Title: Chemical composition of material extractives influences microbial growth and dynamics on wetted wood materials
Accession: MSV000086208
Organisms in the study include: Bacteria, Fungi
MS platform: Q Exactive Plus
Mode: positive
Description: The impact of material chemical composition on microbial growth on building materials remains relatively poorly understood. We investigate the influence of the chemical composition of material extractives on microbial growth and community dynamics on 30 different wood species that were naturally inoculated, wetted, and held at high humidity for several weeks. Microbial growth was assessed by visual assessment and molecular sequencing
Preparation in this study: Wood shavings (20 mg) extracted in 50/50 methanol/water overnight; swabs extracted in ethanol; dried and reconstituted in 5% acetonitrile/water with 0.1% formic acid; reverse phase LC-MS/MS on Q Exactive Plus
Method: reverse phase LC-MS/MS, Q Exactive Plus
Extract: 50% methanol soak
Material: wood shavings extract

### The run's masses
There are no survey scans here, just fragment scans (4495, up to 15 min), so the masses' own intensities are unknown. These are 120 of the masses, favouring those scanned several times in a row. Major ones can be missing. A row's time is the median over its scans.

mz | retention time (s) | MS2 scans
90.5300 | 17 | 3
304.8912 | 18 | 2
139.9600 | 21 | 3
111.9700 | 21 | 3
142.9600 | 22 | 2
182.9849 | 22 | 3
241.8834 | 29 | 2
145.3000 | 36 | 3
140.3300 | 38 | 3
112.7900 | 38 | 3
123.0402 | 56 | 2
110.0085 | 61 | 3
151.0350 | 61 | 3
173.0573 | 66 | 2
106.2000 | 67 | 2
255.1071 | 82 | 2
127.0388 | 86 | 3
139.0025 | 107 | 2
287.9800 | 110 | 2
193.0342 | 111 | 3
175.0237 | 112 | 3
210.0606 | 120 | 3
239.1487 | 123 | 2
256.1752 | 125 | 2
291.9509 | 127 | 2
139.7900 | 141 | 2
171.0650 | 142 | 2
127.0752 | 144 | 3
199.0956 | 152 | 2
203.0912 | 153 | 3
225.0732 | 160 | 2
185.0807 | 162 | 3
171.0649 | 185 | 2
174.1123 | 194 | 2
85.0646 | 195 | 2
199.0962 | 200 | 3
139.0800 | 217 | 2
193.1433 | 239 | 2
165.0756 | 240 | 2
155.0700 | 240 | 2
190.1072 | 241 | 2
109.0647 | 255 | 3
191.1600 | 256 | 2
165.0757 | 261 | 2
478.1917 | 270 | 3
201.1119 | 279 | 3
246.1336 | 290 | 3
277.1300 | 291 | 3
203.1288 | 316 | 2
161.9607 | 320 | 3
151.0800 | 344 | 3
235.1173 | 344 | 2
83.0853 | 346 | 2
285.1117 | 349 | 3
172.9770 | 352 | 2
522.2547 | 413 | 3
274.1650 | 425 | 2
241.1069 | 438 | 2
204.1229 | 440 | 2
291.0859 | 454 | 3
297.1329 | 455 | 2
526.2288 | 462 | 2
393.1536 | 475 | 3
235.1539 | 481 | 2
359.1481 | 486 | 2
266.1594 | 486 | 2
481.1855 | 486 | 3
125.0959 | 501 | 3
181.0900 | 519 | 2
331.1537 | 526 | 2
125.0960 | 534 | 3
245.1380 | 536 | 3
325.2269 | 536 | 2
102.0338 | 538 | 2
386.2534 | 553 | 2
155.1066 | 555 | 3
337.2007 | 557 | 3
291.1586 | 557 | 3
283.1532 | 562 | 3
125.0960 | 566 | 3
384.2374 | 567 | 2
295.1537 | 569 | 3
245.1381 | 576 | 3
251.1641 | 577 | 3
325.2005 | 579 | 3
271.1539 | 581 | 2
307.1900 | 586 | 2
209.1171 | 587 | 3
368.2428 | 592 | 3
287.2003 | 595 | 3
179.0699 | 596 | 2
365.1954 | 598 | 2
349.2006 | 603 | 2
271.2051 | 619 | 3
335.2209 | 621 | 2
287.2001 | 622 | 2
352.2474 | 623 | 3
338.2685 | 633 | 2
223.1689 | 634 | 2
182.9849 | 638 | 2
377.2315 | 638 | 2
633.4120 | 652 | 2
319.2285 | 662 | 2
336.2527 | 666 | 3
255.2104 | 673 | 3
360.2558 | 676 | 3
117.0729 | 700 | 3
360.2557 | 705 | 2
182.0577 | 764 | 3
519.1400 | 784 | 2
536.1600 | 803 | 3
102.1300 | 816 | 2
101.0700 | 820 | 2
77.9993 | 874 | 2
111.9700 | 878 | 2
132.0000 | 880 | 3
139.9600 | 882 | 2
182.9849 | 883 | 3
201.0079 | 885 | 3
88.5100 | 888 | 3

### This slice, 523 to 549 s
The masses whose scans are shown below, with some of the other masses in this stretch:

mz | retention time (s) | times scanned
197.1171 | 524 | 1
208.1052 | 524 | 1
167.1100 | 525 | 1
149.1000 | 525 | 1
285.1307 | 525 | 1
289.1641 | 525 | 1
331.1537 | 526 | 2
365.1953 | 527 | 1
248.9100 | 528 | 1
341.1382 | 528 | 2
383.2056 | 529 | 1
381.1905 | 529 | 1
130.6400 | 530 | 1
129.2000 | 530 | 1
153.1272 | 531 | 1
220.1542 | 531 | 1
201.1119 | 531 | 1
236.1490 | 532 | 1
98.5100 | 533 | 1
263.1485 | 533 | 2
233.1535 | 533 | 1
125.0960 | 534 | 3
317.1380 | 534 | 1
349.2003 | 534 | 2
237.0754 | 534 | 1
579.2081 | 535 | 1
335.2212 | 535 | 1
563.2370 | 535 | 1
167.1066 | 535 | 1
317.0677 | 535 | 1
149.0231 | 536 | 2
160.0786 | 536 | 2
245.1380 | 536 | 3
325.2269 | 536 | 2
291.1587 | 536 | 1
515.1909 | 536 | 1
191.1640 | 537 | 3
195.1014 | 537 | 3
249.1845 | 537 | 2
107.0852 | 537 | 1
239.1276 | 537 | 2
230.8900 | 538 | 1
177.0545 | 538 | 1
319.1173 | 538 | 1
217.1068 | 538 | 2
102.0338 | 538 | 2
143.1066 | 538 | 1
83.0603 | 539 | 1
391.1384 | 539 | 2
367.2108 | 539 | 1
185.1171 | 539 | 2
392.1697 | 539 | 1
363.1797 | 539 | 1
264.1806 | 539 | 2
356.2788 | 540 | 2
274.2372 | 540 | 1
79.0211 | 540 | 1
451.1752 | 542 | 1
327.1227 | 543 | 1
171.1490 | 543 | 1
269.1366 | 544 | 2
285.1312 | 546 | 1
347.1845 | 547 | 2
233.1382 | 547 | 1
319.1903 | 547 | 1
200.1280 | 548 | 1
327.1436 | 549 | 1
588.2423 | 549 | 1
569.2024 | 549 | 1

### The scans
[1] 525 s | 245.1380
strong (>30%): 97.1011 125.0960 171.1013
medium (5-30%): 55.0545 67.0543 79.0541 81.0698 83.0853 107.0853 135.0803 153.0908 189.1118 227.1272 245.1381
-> Composition C12H21O5+; not identified further.
Assigned peaks: 245.1381 = precursor; 227.1272 = C12H19O4+ (loss of H2O); 189.1118 = C9H17O4+ (loss of C3H4O); 171.1013 = C9H15O3+ (loss of C3H6O2); 153.0908 = C9H13O2+ (loss of C3H8O3); 135.0803 = C9H11O+; 125.0960 = C8H13O+; 107.0853 = C8H11+; 97.1011 = C7H13+; 83.0853 = C6H11+; 81.0698 = C6H9+; 79.0541 = C6H7+; 67.0543 = C5H7+; 55.0545 = C4H7+

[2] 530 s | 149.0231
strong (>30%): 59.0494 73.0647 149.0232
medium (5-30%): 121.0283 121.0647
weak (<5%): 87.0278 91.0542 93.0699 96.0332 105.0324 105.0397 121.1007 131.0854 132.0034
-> Best ion formula, uncertain: C8H5O3+.

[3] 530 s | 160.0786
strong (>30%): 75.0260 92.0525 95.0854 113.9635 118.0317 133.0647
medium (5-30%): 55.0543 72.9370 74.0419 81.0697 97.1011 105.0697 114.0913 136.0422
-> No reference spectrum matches. Formula candidates: C7H14NOS+, score 0.43. Mass differences fit C3H6 to 118.0317. By mass alone: 114.0913 C6H12NO+, 97.1011 C7H13+, 95.0854 C7H11+, 81.0697 C6H9+, 55.0543 C4H7+.

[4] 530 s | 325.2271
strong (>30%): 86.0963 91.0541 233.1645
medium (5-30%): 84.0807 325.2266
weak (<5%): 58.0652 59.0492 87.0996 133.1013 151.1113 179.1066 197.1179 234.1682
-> [M]+ of Denatonium (C21H29N2O); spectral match. c1ccc(C)c(NC(=O)C[N+](CC)(CC)Cc2ccccc2)c1C.
Assigned peaks: 325.2266 = precursor; 233.1645 = C14H21N2O+ (loss of C7H8); 91.0541 = C7H7+ benzyl/tropylium; 86.0963 = C5H12N+; 84.0807 = C5H10N+; 58.0652 = C3H8N+

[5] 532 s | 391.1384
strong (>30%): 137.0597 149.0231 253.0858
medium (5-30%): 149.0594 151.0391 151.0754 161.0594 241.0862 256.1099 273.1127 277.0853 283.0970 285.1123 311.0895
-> C20H23O8+; most likely C20H22O8 as [M+H]+. No structure assigned.
Assigned peaks: 285.1123 = C17H17O4+; 283.0970 = C17H15O4+; 277.0853 = C18H13O3+; 273.1127 = C16H17O4+; 256.1099 = C16H16O3+•; 253.0858 = C16H13O3+; 241.0862 = C15H13O3+; 161.0594 = C10H9O2+; 151.0754 = C9H11O2+; 151.0391 = C8H7O3+; 149.0594 = C9H9O2+; 149.0231 = C8H5O3+; 137.0597 = C8H9O2+

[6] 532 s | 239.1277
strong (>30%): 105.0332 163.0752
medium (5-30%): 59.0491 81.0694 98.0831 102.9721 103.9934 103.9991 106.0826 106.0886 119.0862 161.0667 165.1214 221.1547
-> C13H19O4+; most likely C13H18O4 as [M+H]+. No structure assigned.
Assigned peaks: 163.0752 = C10H11O2+ (loss of C3H8O2); 119.0862 = C9H11+; 105.0332 = C7H5O+; 81.0694 = C6H9+; 59.0491 = C3H7O+
Possible structures for C13H18O4 [M+H]+ (probability): 1-(2-hydroxypropoxy)propan-2-yl benzoate, CC(O)COCC(C)OC(=O)c1ccccc1: 12%; 2-(2-hydroxypropoxy)propyl benzoate, CC(O)COC(C)COC(=O)c1ccccc1: 5%; 1-(1-hydroxypropan-2-yloxy)propan-2-yl benzoate, CC(CO)OCC(C)OC(=O)c1ccccc1: 5%; 2-(1-hydroxypropan-2-yloxy)propyl benzoate, CC(CO)OC(C)COC(=O)c1ccccc1: 3%; something else: 75%

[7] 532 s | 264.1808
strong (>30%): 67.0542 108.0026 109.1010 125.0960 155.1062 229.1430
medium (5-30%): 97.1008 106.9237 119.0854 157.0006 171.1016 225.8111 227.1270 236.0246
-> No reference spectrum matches. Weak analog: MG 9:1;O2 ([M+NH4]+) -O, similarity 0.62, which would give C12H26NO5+. Formula candidates: C12H26NO5+, score 0.21. Mass differences fit H2O + NH3 to 229.1430. By mass alone: 97.1008 C7H13+.

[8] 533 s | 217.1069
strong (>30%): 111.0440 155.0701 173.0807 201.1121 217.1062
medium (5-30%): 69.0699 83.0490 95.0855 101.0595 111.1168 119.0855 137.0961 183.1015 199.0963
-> Best ion formula, uncertain: C10H17O5+.
Assigned peaks: 217.1062 = precursor; 199.0963 = C10H15O4+ (loss of H2O); 173.0807 = C8H13O4+ (loss of C2H4O); 155.0701 = C8H11O3+ (loss of C2H6O2); 137.0961 = C9H13O+ (loss of CH4O4); 119.0855 = C9H11+; 111.1168 = C8H15+; 111.0440 = C6H7O2+; 101.0595 = C5H9O2+; 95.0855 = C7H11+; 83.0490 = C5H7O+; 69.0699 = C5H9+

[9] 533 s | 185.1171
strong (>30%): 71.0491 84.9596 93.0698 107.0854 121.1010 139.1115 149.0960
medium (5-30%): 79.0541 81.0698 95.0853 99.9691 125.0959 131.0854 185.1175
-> Composition C10H17O3+; not identified further.
Assigned peaks: 185.1175 = precursor; 149.0960 = C10H13O+ (loss of 2 H2O); 139.1115 = C9H15O+ (loss of CH2O2); 131.0854 = C10H11+ (loss of 3 H2O); 125.0959 = C8H13O+ (loss of C2H4O2); 121.1010 = C9H13+ (loss of CH2O2 + H2O); 107.0854 = C8H11+ (loss of C2H6O3); 95.0853 = C7H11+ (loss of C3H6O3); 93.0698 = C7H9+ (loss of C3H8O3); 81.0698 = C6H9+; 79.0541 = C6H7+; 71.0491 = C4H7O+

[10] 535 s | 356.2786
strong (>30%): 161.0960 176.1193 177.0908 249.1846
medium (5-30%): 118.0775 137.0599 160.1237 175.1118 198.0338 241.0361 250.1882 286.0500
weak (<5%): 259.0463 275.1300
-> [M+NH4]+ of C20H34O4; best candidate, uncertain: 1,4-bis(2-tert-butylperoxypropan-2-yl)benzene, CC(C)(C)OOC(C)(C)c1ccc(C(C)(C)OOC(C)(C)C)cc1.
Assigned peaks: 177.0908 = C11H13O2+; 176.1193 = C12H16O+•; 175.1118 = C12H15O+; 161.0960 = C11H13O+; 137.0599 = C8H9O2+; 118.0775 = C9H10+•
Possible structures for C20H34O4 [M+NH4]+ (probability): 1,4-bis(2-tert-butylperoxypropan-2-yl)benzene, CC(C)(C)OOC(C)(C)c1ccc(C(C)(C)OOC(C)(C)C)cc1: 54%; something else: 46%

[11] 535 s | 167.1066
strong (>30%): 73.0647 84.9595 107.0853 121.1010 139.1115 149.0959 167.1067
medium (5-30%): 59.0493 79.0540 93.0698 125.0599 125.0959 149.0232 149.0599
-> Composition C10H15O2+; not identified further.
Assigned peaks: 167.1067 = precursor; 149.0959 = C10H13O+ (loss of H2O); 139.1115 = C9H15O+ (loss of CO); 125.0959 = C8H13O+ (loss of C2H2O); 125.0599 = C7H9O2+ (loss of C3H6); 121.1010 = C9H13+ (loss of CH2O2); 107.0853 = C8H11+ (loss of C2H4O2); 93.0698 = C7H9+ (loss of C3H6O2); 79.0540 = C6H7+ (loss of C4H8O2); 73.0647 = C4H9O+ (loss of C6H6O); 59.0493 = C3H7O+

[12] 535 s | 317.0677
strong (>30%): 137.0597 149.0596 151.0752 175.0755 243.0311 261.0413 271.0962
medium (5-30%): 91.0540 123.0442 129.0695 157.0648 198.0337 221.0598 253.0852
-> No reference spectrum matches. Formula candidates: C16H14ClN2O3+, score 0.09. By mass alone: 129.0695 C10H9+, 123.0442 C7H7O2+, 91.0540 C7H7+.

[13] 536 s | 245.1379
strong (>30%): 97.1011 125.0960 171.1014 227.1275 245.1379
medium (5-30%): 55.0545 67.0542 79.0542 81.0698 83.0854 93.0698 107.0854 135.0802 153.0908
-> Composition C12H21O5+; not identified further.
Assigned peaks: 245.1379 = precursor; 227.1275 = C12H19O4+ (loss of H2O); 171.1014 = C9H15O3+ (loss of C3H6O2); 153.0908 = C9H13O2+ (loss of C3H8O3); 135.0802 = C9H11O+; 125.0960 = C8H13O+; 107.0854 = C8H11+; 97.1011 = C7H13+; 93.0698 = C7H9+; 83.0854 = C6H11+; 81.0698 = C6H9+; 79.0542 = C6H7+; 67.0542 = C5H7+; 55.0545 = C4H7+

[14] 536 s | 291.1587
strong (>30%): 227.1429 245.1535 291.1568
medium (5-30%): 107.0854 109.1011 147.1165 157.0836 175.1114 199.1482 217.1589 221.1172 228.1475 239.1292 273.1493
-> Composition C17H23O4+; not identified further.
Assigned peaks: 291.1568 = precursor; 273.1493 = C17H21O3+ (loss of H2O); 245.1535 = C16H21O2+ (loss of CH2O2); 227.1429 = C16H19O+ (loss of CH2O2 + H2O); 221.1172 = C13H17O3+ (loss of C4H6O); 217.1589 = C15H21O+ (loss of C2H2O3); 199.1482 = C15H19+ (loss of C2H4O4); 175.1114 = C12H15O+; 147.1165 = C11H15+; 109.1011 = C8H13+; 107.0854 = C8H11+

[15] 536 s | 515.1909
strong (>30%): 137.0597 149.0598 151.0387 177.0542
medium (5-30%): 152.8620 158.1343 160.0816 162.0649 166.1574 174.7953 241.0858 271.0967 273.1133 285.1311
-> C27H31O10+; most likely C27H30O10 as [M+H]+. No structure assigned.
Assigned peaks: 271.0967 = C16H15O4+; 241.0858 = C15H13O3+; 177.0542 = C10H9O3+; 151.0387 = C8H7O3+; 149.0598 = C9H9O2+; 137.0597 = C8H9O2+
Possible structures for C27H30O10 [M+H]+ (probability): COc1cc(C(CO)C(=O)c2ccc(OC(CO)C(O)c3ccc(O)c(OC)c3)c(OC)c2)ccc1O: 34%; something else: 66%

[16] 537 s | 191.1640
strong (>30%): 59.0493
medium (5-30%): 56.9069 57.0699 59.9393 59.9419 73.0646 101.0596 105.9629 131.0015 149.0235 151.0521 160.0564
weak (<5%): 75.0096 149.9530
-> C10H23O3+; most likely C10H22O3 as [M+H]+. No structure assigned. A better scan would help confirm this.
Assigned peaks: 101.0596 = C5H9O2+; 73.0646 = C4H9O+; 59.0493 = C3H7O+; 57.0699 = C4H9+
Possible structures for C10H22O3 [M+H]+ (probability): 1-(1-butoxypropan-2-yloxy)propan-2-ol, CCCCOCC(C)OCC(C)O: 17%; 2-(2-butoxypropoxy)propan-1-ol, CCCCOC(C)COC(C)CO: 3%; something else: 80%

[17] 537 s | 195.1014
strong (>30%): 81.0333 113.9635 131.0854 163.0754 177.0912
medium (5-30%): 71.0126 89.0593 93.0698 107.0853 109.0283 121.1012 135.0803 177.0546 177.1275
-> C11H15O3+; most likely C11H14O3 as [M+H]+. No structure assigned.
Assigned peaks: 177.0912 = C11H13O2+ (loss of H2O); 163.0754 = C10H11O2+ (loss of CH4O); 135.0803 = C9H11O+ (loss of C2H4O2); 131.0854 = C10H11+ (loss of CH2O2 + H2O); 121.1012 = C9H13+ (loss of C2H2O3); 109.0283 = C6H5O2+ (loss of C5H10O); 107.0853 = C8H11+ (loss of C3H4O3); 93.0698 = C7H9+; 81.0333 = C5H5O+; 71.0126 = C3H3O2+

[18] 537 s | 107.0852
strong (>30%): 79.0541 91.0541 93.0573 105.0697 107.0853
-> Composition C8H11+; not identified further.
Assigned peaks: 107.0853 = precursor; 91.0541 = C7H7+ (loss of CH4); 79.0541 = C6H7+ (loss of C2H4)

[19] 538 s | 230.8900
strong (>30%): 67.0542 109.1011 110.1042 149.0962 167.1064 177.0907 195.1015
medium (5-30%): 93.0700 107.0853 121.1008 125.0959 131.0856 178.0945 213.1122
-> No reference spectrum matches. No formula scored well.

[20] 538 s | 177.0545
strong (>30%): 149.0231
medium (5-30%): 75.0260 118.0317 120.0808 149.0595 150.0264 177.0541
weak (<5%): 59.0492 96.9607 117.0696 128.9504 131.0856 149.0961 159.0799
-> [M+H-H2O]+ of C10H10O4; probably Monoethyl phthalate, CCOC(=O)c1ccccc1C(=O)O or a near isomer.
Assigned peaks: 177.0541 = precursor; 149.0595 = C9H9O2+ (loss of CO); 149.0231 = C8H5O3+ (loss of C2H4)
Possible structures for C10H10O4 [M+H-H2O]+ (probability): Monoethyl phthalate, CCOC(=O)c1ccccc1C(=O)O: 30%; something else: 70%

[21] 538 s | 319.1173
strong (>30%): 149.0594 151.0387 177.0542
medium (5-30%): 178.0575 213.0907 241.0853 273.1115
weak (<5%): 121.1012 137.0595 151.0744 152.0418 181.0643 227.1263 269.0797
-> C17H19O6+; most likely C17H18O6 as [M+H]+. No structure assigned.
Assigned peaks: 273.1115 = C16H17O4+ (loss of CH2O2); 241.0853 = C15H13O3+ (loss of C2H6O3); 213.0907 = C14H13O2+; 177.0542 = C10H9O3+; 151.0387 = C8H7O3+; 149.0594 = C9H9O2+; 137.0595 = C8H9O2+
Possible structures for C17H18O6 [M+H]+ (probability): COc1cc(C(=O)C(CO)c2ccc(O)c(OC)c2)ccc1O: 41%; Erone, COc1cc(C(=O)C(CO)Oc2ccccc2OC)ccc1O: 18%; COc1ccc(C(=O)C(O)Cc2ccc(O)c(OC)c2)c(O)c1: 7%; COc1ccc(O)c(C(=O)C(CO)c2ccc(OC)c(O)c2)c1: 4%; something else: 30%

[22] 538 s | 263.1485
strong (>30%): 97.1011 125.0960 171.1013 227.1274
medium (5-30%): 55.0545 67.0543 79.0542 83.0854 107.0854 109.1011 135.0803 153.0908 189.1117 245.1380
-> C12H22O6, [M+H]+: MG 9:1;O2 or an isomer (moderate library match).
Assigned peaks: 245.1380 = C12H21O5+ (loss of H2O); 227.1274 = C12H19O4+ (loss of 2 H2O); 189.1117 = C9H17O4+ (loss of C3H6O2); 171.1013 = C9H15O3+ (loss of C3H8O3); 153.0908 = C9H13O2+; 135.0803 = C9H11O+; 125.0960 = C8H13O+; 109.1011 = C8H13+; 107.0854 = C8H11+; 97.1011 = C7H13+; 83.0854 = C6H11+; 79.0542 = C6H7+; 67.0543 = C5H7+; 55.0545 = C4H7+

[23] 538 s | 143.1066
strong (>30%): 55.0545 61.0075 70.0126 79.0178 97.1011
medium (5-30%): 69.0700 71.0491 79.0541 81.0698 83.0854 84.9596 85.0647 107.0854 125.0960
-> C8H15O2+; most likely C8H14O2 as [M+H]+. No structure assigned.
Assigned peaks: 125.0960 = C8H13O+ (loss of H2O); 107.0854 = C8H11+ (loss of 2 H2O); 97.1011 = C7H13+ (loss of CH2O2); 85.0647 = C5H9O+ (loss of C3H6O); 83.0854 = C6H11+ (loss of C2H4O2); 81.0698 = C6H9+ (loss of C2H6O2); 79.0541 = C6H7+; 71.0491 = C4H7O+ (loss of C4H8O); 69.0700 = C5H9+ (loss of C3H6O2); 55.0545 = C4H7+ (loss of C4H8O2)
Possible structures for C8H14O2 [M+H]+ (probability): Cyclohexyl acetate, CC(=O)OC1CCCCC1: 6%; CCCC1CCCC(=O)O1: 4%; something else: 90%

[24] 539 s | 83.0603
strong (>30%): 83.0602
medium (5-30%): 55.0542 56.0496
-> C4H7N2+; most likely C4H6N2 as [M+H]+. No structure assigned.
Assigned peaks: 83.0602 = precursor; 56.0496 = C3H6N+ (loss of HCN)
Possible structures for C4H6N2 [M+H]+ (probability): Fomepizole, Cc1cn[nH]c1: 19%; 4-methylimidazole, Cc1cnc[nH]1: 5%; N-methylpyrazole, Cn1cccn1: 4%; 5-methyl-1H-pyrazole, Cc1ccn[nH]1: 3%; 1-Methylimidazole, Cn1ccnc1: 3%; something else: 66%

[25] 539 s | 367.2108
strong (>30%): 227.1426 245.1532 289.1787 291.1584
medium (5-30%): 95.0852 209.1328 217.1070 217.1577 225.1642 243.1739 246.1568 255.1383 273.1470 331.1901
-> C20H31O6+; most likely C20H30O6 as [M+H]+. No structure assigned.
Assigned peaks: 331.1901 = C20H27O4+ (loss of 2 H2O); 291.1584 = C17H23O4+ (loss of C3H8O2); 289.1787 = C18H25O3+ (loss of C2H6O3); 255.1383 = C17H19O2+; 245.1532 = C16H21O2+; 243.1739 = C17H23O+; 225.1642 = C17H21+; 217.1577 = C15H21O+; 217.1070 = C10H17O5+; 95.0852 = C7H11+

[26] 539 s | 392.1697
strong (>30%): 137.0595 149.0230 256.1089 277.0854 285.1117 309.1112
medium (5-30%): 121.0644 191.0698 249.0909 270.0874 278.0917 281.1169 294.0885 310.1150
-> C20H26NO7+; most likely C20H22O7 as [M+NH4]+. No structure assigned.
Assigned peaks: 309.1112 = C19H17O4+; 285.1117 = C17H17O4+; 281.1169 = C18H17O3+; 277.0854 = C18H13O3+; 270.0874 = C16H14O4+•; 256.1089 = C16H16O3+•; 249.0909 = C17H13O2+; 191.0698 = C11H11O3+; 149.0230 = C8H5O3+; 137.0595 = C8H9O2+; 121.0644 = C8H9O+

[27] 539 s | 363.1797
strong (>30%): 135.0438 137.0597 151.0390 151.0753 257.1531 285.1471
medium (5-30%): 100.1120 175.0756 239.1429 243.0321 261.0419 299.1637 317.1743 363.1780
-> C20H27O6+; most likely C20H26O6 as [M+H]+. No structure assigned.
Assigned peaks: 363.1780 = precursor; 317.1743 = C19H25O4+ (loss of CH2O2); 299.1637 = C19H23O3+ (loss of CH2O2 + H2O); 285.1471 = C18H21O3+ (loss of C2H6O3); 257.1531 = C17H21O2+; 239.1429 = C17H19O+; 175.0756 = C11H11O2+; 151.0753 = C9H11O2+; 151.0390 = C8H7O3+; 137.0597 = C8H9O2+; 135.0438 = C8H7O2+

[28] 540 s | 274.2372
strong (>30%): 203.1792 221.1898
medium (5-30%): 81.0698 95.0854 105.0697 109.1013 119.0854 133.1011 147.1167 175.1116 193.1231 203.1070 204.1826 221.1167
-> C15H32NO3+; most likely C15H28O3 as [M+NH4]+. No structure assigned.
Assigned peaks: 221.1898 = C15H25O+ (loss of 2 H2O + NH3); 203.1792 = C15H23+; 147.1167 = C11H15+; 133.1011 = C10H13+; 119.0854 = C9H11+; 109.1013 = C8H13+; 105.0697 = C8H9+; 95.0854 = C7H11+; 81.0698 = C6H9+

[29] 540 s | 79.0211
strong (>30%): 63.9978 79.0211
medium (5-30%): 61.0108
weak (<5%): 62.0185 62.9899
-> [M+H]+ of C2H6OS; probably Dimethyl sulfoxide, C[S+](C)[O-] or a near isomer.
Assigned peaks: 79.0211 = precursor; 61.0108 = C2H5S+ (loss of H2O)
Possible structures for C2H6OS [M+H]+ (probability): Dimethyl sulfoxide, C[S+](C)[O-]: 45%; something else: 55%

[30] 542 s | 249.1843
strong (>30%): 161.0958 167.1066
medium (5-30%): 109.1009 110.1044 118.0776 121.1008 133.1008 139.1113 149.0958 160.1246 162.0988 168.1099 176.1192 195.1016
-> Composition C16H25O2+; not identified further. May be an in-source fragment.
Assigned peaks: 167.1066 = C10H15O2+ (loss of C6H10); 161.0958 = C11H13O+ (loss of C5H12O); 149.0958 = C10H13O+; 139.1113 = C9H15O+; 133.1008 = C10H13+; 121.1008 = C9H13+; 118.0776 = C9H10+•; 109.1009 = C8H13+

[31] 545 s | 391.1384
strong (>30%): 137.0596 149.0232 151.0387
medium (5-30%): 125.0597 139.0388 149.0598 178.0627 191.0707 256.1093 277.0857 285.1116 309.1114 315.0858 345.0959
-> C20H23O8+; most likely C20H22O8 as [M+H]+. No structure assigned.
Assigned peaks: 345.0959 = C18H17O7+ (loss of C2H6O); 315.0858 = C17H15O6+ (loss of C3H8O2); 309.1114 = C19H17O4+; 285.1116 = C17H17O4+; 277.0857 = C18H13O3+; 256.1093 = C16H16O3+•; 191.0707 = C11H11O3+; 178.0627 = C10H10O3+•; 151.0387 = C8H7O3+; 149.0598 = C9H9O2+; 149.0232 = C8H5O3+; 139.0388 = C7H7O3+; 137.0596 = C8H9O2+; 125.0597 = C7H9O2+

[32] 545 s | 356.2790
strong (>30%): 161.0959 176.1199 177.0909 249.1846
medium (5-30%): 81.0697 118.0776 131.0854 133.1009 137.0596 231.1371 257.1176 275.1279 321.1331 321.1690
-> [M+NH4]+ of C20H34O4; best candidate, uncertain: 1,4-bis(2-tert-butylperoxypropan-2-yl)benzene, CC(C)(C)OOC(C)(C)c1ccc(C(C)(C)OOC(C)(C)C)cc1.
Assigned peaks: 177.0909 = C11H13O2+; 176.1199 = C12H16O+•; 161.0959 = C11H13O+; 137.0596 = C8H9O2+; 133.1009 = C10H13+; 131.0854 = C10H11+; 118.0776 = C9H10+•; 81.0697 = C6H9+
Possible structures for C20H34O4 [M+NH4]+ (probability): 1,4-bis(2-tert-butylperoxypropan-2-yl)benzene, CC(C)(C)OOC(C)(C)c1ccc(C(C)(C)OOC(C)(C)C)cc1: 53%; something else: 47%

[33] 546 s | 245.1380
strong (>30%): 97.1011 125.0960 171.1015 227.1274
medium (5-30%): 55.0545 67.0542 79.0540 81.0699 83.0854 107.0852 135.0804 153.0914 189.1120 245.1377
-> Appears at about the same time as scan 22, and together they fit one molecule, C12H22O6, as [M+H]+ there and [M+H-H2O]+ here. That would make the ion C12H21O5+.
Assigned peaks: 245.1377 = precursor; 227.1274 = C12H19O4+ (loss of H2O); 189.1120 = C9H17O4+ (loss of C3H4O); 171.1015 = C9H15O3+ (loss of C3H6O2); 153.0914 = C9H13O2+ (loss of C3H8O3); 135.0804 = C9H11O+; 125.0960 = C8H13O+; 107.0852 = C8H11+; 97.1011 = C7H13+; 83.0854 = C6H11+; 81.0699 = C6H9+; 79.0540 = C6H7+; 67.0542 = C5H7+; 55.0545 = C4H7+

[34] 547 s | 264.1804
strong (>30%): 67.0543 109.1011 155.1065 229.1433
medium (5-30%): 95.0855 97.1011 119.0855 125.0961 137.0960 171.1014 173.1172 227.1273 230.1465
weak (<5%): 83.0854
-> A weak lead: MG 9:1;O, C12H22O5, [M+NH4]+.
Assigned peaks: 229.1433 = C12H21O4+ (loss of H2O + NH3); 173.1172 = C9H17O3+ (loss of C3H9NO2); 171.1014 = C9H15O3+; 155.1065 = C9H15O2+; 137.0960 = C9H13O+; 125.0961 = C8H13O+; 119.0855 = C9H11+; 109.1011 = C8H13+; 97.1011 = C7H13+; 95.0855 = C7H11+; 83.0854 = C6H11+; 67.0543 = C5H7+

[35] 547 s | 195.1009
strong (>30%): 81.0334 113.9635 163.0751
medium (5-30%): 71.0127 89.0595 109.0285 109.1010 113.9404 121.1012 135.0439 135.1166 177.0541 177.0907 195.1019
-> C11H15O3+; most likely C11H14O3 as [M+H]+. No structure assigned.
Assigned peaks: 195.1019 = precursor; 177.0907 = C11H13O2+ (loss of H2O); 163.0751 = C10H11O2+ (loss of CH4O); 135.0439 = C8H7O2+ (loss of C3H8O); 121.1012 = C9H13+ (loss of C2H2O3); 109.1010 = C8H13+ (loss of C3H2O3); 109.0285 = C6H5O2+ (loss of C5H10O); 81.0334 = C5H5O+; 71.0127 = C3H3O2+

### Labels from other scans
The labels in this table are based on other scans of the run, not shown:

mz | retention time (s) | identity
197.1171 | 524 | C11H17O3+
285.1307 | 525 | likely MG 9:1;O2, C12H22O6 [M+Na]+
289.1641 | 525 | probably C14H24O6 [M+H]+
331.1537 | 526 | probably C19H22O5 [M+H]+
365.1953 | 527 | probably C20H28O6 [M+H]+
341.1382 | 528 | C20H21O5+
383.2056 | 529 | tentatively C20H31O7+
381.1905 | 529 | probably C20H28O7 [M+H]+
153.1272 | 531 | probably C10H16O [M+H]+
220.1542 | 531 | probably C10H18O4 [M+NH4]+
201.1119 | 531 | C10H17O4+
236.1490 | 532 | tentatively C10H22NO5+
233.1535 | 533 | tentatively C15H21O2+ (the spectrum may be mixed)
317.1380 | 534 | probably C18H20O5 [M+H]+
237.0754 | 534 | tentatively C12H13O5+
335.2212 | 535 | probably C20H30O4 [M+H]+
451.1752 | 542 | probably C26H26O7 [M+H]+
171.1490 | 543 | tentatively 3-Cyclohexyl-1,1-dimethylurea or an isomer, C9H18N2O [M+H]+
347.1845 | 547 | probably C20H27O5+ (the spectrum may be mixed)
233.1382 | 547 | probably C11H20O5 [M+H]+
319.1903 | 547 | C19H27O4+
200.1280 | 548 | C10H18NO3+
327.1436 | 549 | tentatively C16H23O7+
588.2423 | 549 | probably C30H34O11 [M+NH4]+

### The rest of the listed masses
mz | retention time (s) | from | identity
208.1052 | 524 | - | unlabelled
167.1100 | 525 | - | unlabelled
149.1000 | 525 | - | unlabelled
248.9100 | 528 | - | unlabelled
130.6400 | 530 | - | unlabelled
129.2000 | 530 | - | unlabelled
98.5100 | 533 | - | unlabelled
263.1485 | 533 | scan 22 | tentatively MG 9:1;O2 or an isomer, C12H22O6 [M+H]+
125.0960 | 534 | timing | probably [M+H-H2O]+ of the molecule that gives 143.1066 (C8H14O2)
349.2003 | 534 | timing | probably [M+H-H2O]+ of the molecule that gives 367.2108 (C20H30O6)
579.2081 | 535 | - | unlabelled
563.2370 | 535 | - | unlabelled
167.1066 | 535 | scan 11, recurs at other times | C10H15O2+ (perhaps background, or a peak's tail)
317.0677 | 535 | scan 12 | unlabelled
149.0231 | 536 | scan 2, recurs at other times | tentatively C8H5O3+ (perhaps background, or a peak's tail)
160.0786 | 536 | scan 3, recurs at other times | unlabelled (perhaps background, or a peak's tail)
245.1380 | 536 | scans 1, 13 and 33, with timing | probably [M+H-H2O]+ of the molecule that gives 263.1485 (tentatively MG 9:1;O2 or an isomer)
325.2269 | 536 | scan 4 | putatively Denatonium, C21H29N2O [M]+, usually a lab contaminant
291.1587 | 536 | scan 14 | C17H23O4+
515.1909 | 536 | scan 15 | probably C27H30O10 [M+H]+
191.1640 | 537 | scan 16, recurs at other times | probably C10H22O3 [M+H]+ (perhaps background, or a peak's tail)
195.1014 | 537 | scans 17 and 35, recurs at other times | probably C11H14O3 [M+H]+ (perhaps background, or a peak's tail)
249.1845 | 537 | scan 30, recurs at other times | C16H25O2+ (perhaps background, or a peak's tail)
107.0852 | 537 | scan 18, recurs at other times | C8H11+ (perhaps background, or a peak's tail)
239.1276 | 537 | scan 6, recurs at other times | probably C13H18O4 [M+H]+ (perhaps background, or a peak's tail)
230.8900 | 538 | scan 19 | unlabelled
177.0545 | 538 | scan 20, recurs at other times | likely Monoethyl phthalate or an isomer, C10H10O4 [M+H-H2O]+, usually a lab contaminant (perhaps background, or a peak's tail)
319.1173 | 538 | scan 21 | probably C17H18O6 [M+H]+
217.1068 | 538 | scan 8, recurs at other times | tentatively C10H17O5+ (perhaps background, or a peak's tail)
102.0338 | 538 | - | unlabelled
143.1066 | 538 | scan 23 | probably C8H14O2 [M+H]+
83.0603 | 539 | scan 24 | probably C4H6N2 [M+H]+
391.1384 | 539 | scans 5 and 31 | probably C20H22O8 [M+H]+
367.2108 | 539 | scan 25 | probably C20H30O6 [M+H]+
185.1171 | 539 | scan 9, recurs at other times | C10H17O3+ (perhaps background, or a peak's tail)
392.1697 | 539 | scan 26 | probably C20H22O7 [M+NH4]+
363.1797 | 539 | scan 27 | probably C20H26O6 [M+H]+
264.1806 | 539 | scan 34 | tentatively MG 9:1;O, C12H22O5 [M+NH4]+
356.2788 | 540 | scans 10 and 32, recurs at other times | tentatively 1,4-bis(2-tert-butylperoxypropan-2-yl)benzene, C20H34O4 [M+NH4]+, usually a lab contaminant (perhaps background, or a peak's tail)
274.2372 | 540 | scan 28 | probably C15H28O3 [M+NH4]+
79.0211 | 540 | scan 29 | likely Dimethyl sulfoxide or an isomer, C2H6OS [M+H]+, usually a lab contaminant
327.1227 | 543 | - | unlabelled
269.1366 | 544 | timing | probably [M+Na]+ of the molecule that gives 264.1806 (tentatively MG 9:1;O)
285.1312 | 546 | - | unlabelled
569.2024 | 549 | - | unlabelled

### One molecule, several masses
- At 533 s, 2 masses probably come from one molecule, tentatively MG 9:1;O2 or an isomer (C12H22O6): 263.1485 [M+H]+ and 245.1380 [M+H-H2O]+.
- At 538 s, 2 masses probably come from one molecule, C8H14O2: 143.1066 [M+H]+ and 125.0960 [M+H-H2O]+.
- At 539 s, 2 masses probably come from one molecule, C20H30O6: 367.2108 [M+H]+ and 349.2003 [M+H-H2O]+.
- At 539 s, 2 masses probably come from one molecule, tentatively MG 9:1;O (C12H22O5): 264.1806 [M+NH4]+ and 269.1366 [M+Na]+.